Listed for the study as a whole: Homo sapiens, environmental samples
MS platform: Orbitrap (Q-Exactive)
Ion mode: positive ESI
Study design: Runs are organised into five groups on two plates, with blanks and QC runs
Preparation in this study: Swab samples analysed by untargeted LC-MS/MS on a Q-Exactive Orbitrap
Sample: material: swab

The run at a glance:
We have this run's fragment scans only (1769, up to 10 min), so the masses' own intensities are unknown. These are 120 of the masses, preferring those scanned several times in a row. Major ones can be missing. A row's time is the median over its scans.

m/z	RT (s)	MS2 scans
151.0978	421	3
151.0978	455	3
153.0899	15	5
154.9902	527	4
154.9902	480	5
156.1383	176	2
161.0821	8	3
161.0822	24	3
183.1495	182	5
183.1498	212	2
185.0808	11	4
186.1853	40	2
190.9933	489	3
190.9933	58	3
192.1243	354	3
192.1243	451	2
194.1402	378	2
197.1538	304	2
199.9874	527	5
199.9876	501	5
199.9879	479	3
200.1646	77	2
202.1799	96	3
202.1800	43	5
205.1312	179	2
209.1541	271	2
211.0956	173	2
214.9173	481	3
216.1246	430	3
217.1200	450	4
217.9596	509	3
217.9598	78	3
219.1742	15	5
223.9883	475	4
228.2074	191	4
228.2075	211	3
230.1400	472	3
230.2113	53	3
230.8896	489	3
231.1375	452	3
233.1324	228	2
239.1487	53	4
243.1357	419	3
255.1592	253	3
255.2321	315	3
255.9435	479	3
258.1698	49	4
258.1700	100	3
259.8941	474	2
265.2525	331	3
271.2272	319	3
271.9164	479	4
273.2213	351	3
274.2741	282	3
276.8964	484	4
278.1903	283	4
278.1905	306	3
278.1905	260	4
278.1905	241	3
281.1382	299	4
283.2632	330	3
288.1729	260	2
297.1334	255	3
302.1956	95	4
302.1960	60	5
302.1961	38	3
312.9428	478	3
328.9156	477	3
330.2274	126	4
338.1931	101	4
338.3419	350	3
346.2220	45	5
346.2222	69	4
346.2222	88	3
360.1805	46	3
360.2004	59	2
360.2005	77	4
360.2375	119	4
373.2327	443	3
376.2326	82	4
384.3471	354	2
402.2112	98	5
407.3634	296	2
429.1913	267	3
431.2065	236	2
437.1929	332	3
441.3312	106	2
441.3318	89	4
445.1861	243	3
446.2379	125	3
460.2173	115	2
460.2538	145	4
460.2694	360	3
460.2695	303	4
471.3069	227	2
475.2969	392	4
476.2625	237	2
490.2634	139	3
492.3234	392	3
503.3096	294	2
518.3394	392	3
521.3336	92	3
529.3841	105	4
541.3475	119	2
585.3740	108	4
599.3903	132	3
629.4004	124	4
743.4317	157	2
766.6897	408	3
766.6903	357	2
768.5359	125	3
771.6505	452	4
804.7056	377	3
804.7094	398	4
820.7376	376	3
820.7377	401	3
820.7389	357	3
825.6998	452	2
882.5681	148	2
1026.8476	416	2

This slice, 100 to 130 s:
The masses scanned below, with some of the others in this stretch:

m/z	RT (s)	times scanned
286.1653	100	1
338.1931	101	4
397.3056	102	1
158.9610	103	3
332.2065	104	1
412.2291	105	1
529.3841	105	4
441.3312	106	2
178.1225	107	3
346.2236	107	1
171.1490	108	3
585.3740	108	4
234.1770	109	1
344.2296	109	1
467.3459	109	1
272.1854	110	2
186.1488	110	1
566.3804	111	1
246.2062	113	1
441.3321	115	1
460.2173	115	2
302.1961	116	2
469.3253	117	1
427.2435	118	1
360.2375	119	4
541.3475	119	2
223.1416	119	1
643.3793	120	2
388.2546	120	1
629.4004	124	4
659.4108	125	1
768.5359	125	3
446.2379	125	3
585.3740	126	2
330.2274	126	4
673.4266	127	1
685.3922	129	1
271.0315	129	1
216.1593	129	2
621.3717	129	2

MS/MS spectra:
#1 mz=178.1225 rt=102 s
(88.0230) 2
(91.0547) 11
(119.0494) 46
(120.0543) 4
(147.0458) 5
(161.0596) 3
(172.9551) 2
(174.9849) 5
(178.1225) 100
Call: Ion formula C11H16NO+; adduct and structure open. Estimated probability 1.00.
Assigned peaks:
m/z 178.1225 precursor
m/z 119.0494 C8H7O+ loss of C3H9N
m/z 91.0547 C7H7+ loss of C4H9NO

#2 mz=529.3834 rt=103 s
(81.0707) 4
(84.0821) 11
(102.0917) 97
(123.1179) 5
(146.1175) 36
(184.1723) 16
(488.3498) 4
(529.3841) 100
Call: Ion C28H53N2O7+, likely [M+H]+ of C28H52N2O7; structure open. Estimated probability 0.91.
Assigned peaks:
m/z 529.3841 precursor
m/z 146.1175 C7H16NO2+
m/z 102.0917 C5H12NO+
m/z 84.0821 C5H10N+
m/z 81.0707 C6H9+

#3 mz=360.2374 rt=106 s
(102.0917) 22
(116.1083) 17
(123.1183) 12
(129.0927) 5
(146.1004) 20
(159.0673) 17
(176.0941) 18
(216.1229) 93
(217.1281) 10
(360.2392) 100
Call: Ion C18H34NO6+, likely [M+H]+ of C18H33NO6; structure open. This scan alone may not settle the call. Estimated probability 0.71.
Ranked candidates for C18H33NO6 [M+H]+:
COC(=O)CCC(=O)OCCOCCN1C(C)(C)CC(O)CC1(C)C (in silico): 0.08
COC(=O)CCC(=O)OC1CC(C)(C)N(OCC(C)(C)O)C(C)(C)C1: 0.04
other: 0.88
Assigned peaks:
m/z 360.2392 precursor
m/z 216.1229 C10H18NO4+
m/z 116.1083 C6H14NO+
m/z 102.0917 C5H12NO+

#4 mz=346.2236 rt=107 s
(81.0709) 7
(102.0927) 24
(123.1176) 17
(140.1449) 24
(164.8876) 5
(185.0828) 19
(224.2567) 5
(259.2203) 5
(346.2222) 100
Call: Fragments with one fitting formula: 81.0709 C6H9+.

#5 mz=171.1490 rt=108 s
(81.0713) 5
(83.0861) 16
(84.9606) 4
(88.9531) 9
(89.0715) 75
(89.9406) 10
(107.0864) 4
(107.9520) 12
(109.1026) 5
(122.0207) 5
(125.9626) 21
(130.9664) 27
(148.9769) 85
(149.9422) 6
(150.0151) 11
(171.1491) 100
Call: Best ion formula, uncertain: C9H19N2O+.

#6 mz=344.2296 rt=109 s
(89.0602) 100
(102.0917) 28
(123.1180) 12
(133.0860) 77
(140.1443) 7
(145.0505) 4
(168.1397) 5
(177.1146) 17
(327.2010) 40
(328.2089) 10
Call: Ion formula C14H34NO8+; adduct and structure open. Estimated probability 1.00. Likely class: Organooxygen compounds.
Assigned peaks:
m/z 327.2010 C14H31O8+ loss of NH3
m/z 177.1146 C11H15NO+•
m/z 168.1397 C10H18NO+
m/z 145.0505 C6H9O4+
m/z 133.0860 C6H13O3+
m/z 89.0602 C4H9O2+

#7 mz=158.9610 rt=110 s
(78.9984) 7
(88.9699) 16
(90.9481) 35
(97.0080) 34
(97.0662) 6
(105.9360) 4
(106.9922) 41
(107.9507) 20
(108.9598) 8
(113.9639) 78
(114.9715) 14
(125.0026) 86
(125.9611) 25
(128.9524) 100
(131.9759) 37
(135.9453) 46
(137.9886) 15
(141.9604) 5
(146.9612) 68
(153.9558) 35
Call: Likely inorganic or metal-containing ion. Estimated probability 0.80.

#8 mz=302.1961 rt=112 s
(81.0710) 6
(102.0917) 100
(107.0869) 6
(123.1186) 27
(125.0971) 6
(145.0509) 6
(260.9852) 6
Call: Tentative formulas, best first: C15H28NO5+ 0.43. Fragments with one fitting formula: 125.0971 C8H13O+, 102.0917 C5H12NO+, 81.0710 C6H9+.

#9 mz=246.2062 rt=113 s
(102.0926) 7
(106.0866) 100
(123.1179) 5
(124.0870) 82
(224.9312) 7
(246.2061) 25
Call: Best ion formula, uncertain: C13H28NO3+. Another ion of the same compound would help confirm this. Estimated probability 0.59.
Assigned peaks:
m/z 246.2061 precursor
m/z 106.0866 C4H12NO2+
m/z 102.0926 C5H12NO+

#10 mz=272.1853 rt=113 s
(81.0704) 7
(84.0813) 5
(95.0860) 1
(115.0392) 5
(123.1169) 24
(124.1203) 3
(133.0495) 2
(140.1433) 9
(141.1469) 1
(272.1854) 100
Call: [M+H]+ of C14H25NO4; a weak lead is COC(=O)CCC(=O)OC1CC(C)(C)NC(C)(C)C1 or something close to it. Estimated probability 0.51.
Ranked candidates for C14H25NO4 [M+H]+:
COC(=O)CCC(=O)OC1CC(C)(C)NC(C)(C)C1: 0.28
CC1(C)CC(OC(=O)CCCC(=O)O)CC(C)(C)N1: 0.28
other: 0.44
Assigned peaks:
m/z 272.1854 precursor
m/z 140.1433 C9H18N+
m/z 133.0495 C5H9O4+
m/z 115.0392 C5H7O3+
m/z 95.0860 C7H11+
m/z 84.0813 C5H10N+
m/z 81.0704 C6H9+

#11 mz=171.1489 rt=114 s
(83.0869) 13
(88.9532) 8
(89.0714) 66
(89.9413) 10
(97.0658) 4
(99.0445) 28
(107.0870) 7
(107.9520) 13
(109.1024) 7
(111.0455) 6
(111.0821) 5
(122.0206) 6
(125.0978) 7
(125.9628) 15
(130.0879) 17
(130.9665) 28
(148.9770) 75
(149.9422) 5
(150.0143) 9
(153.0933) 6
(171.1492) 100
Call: Best ion formula, uncertain: C9H19N2O+.

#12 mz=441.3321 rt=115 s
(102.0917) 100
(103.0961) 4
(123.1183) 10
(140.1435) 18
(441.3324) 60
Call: Ion C24H45N2O5+, likely [M+H]+ of C24H44N2O5; structure open. Estimated probability 0.90. Likely class: Piperidines.
Ranked candidates for C24H44N2O5 [M+H]+:
CC1(C)CC(OC(=O)CCC(=O)OC2CC(C)(C)N(CCO)C(C)(C)C2)CC(C)(C)N1 (in silico): 0.16
other: 0.84
Assigned peaks:
m/z 441.3324 precursor
m/z 140.1435 C9H18N+
m/z 102.0917 C5H12NO+

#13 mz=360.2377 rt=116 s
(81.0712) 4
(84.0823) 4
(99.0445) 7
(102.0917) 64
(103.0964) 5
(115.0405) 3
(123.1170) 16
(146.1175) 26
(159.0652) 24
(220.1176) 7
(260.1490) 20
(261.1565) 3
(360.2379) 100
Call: Ion C18H34NO6+, likely [M+H]+ of C18H33NO6; structure open. Estimated probability 0.92. Likely class: Fatty Acyls. This scan alone may not settle the call.
Ranked candidates for C18H33NO6 [M+H]+:
COC(=O)CCC(=O)OCCOCCN1C(C)(C)CC(O)CC1(C)C (in silico): 0.11
COC(=O)CCC(=O)OC1CC(C)(C)N(OCC(C)(C)O)C(C)(C)C1: 0.06
other: 0.83
Assigned peaks:
m/z 360.2379 precursor
m/z 260.1490 C12H22NO5+
m/z 159.0652 C7H11O4+
m/z 146.1175 C7H16NO2+
m/z 102.0917 C5H12NO+
m/z 99.0445 C5H7O2+

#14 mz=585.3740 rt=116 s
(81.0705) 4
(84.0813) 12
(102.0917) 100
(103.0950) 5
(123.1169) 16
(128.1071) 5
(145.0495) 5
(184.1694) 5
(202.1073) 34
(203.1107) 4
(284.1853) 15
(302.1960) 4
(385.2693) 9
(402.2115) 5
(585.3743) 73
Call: Best ion formula, uncertain: C30H53N2O9+. Estimated probability 0.69.
Ranked candidates for C30H52N2O9 [M+H]+:
CC1(C)CC(OC(=O)CCC(=O)OC2CC(C)(C)N(CCOC(=O)CCC(=O)O)C(C)(C)C2)CC(C)(C)N1CCO (in silico): 0.10
other: 0.90
Assigned peaks:
m/z 585.3743 precursor
m/z 385.2693 C20H37N2O5+
m/z 302.1960 C15H28NO5+
m/z 284.1853 C15H26NO4+
m/z 202.1073 C9H16NO4+
m/z 184.1694 C11H22NO+
m/z 145.0495 C6H9O4+
m/z 128.1071 C7H14NO+
m/z 102.0917 C5H12NO+
m/z 84.0813 C5H10N+
m/z 81.0705 C6H9+

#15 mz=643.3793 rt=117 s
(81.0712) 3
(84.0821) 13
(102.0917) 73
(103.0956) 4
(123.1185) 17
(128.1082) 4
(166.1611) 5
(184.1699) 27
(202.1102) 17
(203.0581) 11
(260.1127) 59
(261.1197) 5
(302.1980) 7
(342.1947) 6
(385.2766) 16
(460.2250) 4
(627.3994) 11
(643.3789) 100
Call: Fragments with one fitting formula: 128.1082 C7H14NO+, 102.0917 C5H12NO+.

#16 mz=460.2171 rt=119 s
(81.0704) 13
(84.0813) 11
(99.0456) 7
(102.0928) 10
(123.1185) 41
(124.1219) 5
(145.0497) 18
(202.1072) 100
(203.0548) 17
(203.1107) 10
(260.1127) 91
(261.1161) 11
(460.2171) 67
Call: Best ion formula, uncertain: C21H34NO10+. Estimated probability 0.58.
Ranked candidates for C21H33NO10 [M+H]+:
CC1(C)CC(OC(=O)CCC(=O)O)CC(C)(C)N1CCOC(=O)CCC(=O)OCC(=O)O (in silico): 0.11
other: 0.89
Assigned peaks:
m/z 460.2171 precursor
m/z 260.1127 C11H18NO6+
m/z 203.0548 C8H11O6+
m/z 202.1072 C9H16NO4+
m/z 145.0497 C6H9O4+
m/z 84.0813 C5H10N+
m/z 81.0704 C6H9+

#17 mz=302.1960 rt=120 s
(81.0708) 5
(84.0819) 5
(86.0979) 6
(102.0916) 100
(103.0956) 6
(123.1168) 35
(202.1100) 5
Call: Tentative formulas, best first: C15H28NO5+ 0.75. The first would be C15H27NO5 as [M+H]+. If C15H28NO5+: fragment formulas: 102.0916 C5H12NO+, 84.0819 C5H10N+, 81.0708 C6H9+.

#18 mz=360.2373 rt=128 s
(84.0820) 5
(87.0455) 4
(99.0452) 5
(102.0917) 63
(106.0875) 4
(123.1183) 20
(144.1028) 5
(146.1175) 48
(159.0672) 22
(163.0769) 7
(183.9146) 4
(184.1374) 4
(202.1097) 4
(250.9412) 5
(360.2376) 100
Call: Ion C18H34NO6+, likely [M+H]+ of C18H33NO6; structure open. This scan alone may not settle the call. Estimated probability 0.71.
Ranked candidates for C18H33NO6 [M+H]+:
COC(=O)CCC(=O)OCCOCCN1C(C)(C)CC(O)CC1(C)C (in silico): 0.08
COC(=O)CCC(=O)OC1CC(C)(C)N(OCC(C)(C)O)C(C)(C)C1: 0.04
other: 0.88
Assigned peaks:
m/z 360.2376 precursor
m/z 163.0769 C10H11O2+
m/z 146.1175 C7H16NO2+
m/z 144.1028 C7H14NO2+
m/z 106.0875 C4H12NO2+
m/z 102.0917 C5H12NO+
m/z 99.0452 C5H7O2+
m/z 84.0820 C5H10N+

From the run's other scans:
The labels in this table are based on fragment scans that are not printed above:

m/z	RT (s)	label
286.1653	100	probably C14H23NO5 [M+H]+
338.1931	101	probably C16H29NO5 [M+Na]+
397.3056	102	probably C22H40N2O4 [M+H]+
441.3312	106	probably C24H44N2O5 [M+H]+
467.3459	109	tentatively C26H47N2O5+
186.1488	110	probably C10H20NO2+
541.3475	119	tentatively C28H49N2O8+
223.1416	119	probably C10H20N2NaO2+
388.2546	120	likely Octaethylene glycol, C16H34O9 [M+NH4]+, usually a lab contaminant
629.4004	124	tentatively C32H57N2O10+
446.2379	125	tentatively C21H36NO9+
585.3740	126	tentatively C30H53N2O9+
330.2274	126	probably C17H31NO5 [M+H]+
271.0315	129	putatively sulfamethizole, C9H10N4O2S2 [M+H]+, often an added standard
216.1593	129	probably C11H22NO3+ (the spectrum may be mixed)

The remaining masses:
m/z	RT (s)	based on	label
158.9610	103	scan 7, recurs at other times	probably an inorganic or metal-containing ion (perhaps background, or a peak's tail)
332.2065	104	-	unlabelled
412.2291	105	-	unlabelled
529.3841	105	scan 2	probably C28H52N2O7 [M+H]+
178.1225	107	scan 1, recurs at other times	C11H16NO+ (perhaps background, or a peak's tail)
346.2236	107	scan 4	unlabelled
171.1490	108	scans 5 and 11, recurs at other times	tentatively C9H19N2O+ (perhaps background, or a peak's tail)
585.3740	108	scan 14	tentatively C30H53N2O9+
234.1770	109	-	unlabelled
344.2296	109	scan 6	C14H34NO8+
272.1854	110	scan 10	tentatively COC(=O)CCC(=O)OC1CC(C)(C)NC(C)(C)C1 or an isomer, C14H25NO4 [M+H]+, usually a lab contaminant
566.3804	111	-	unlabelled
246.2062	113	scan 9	tentatively C13H28NO3+
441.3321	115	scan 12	probably C24H44N2O5 [M+H]+
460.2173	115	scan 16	tentatively C21H34NO10+
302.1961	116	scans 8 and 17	unlabelled
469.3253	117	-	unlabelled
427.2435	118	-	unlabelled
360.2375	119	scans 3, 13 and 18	probably C18H33NO6 [M+H]+
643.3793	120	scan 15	unlabelled
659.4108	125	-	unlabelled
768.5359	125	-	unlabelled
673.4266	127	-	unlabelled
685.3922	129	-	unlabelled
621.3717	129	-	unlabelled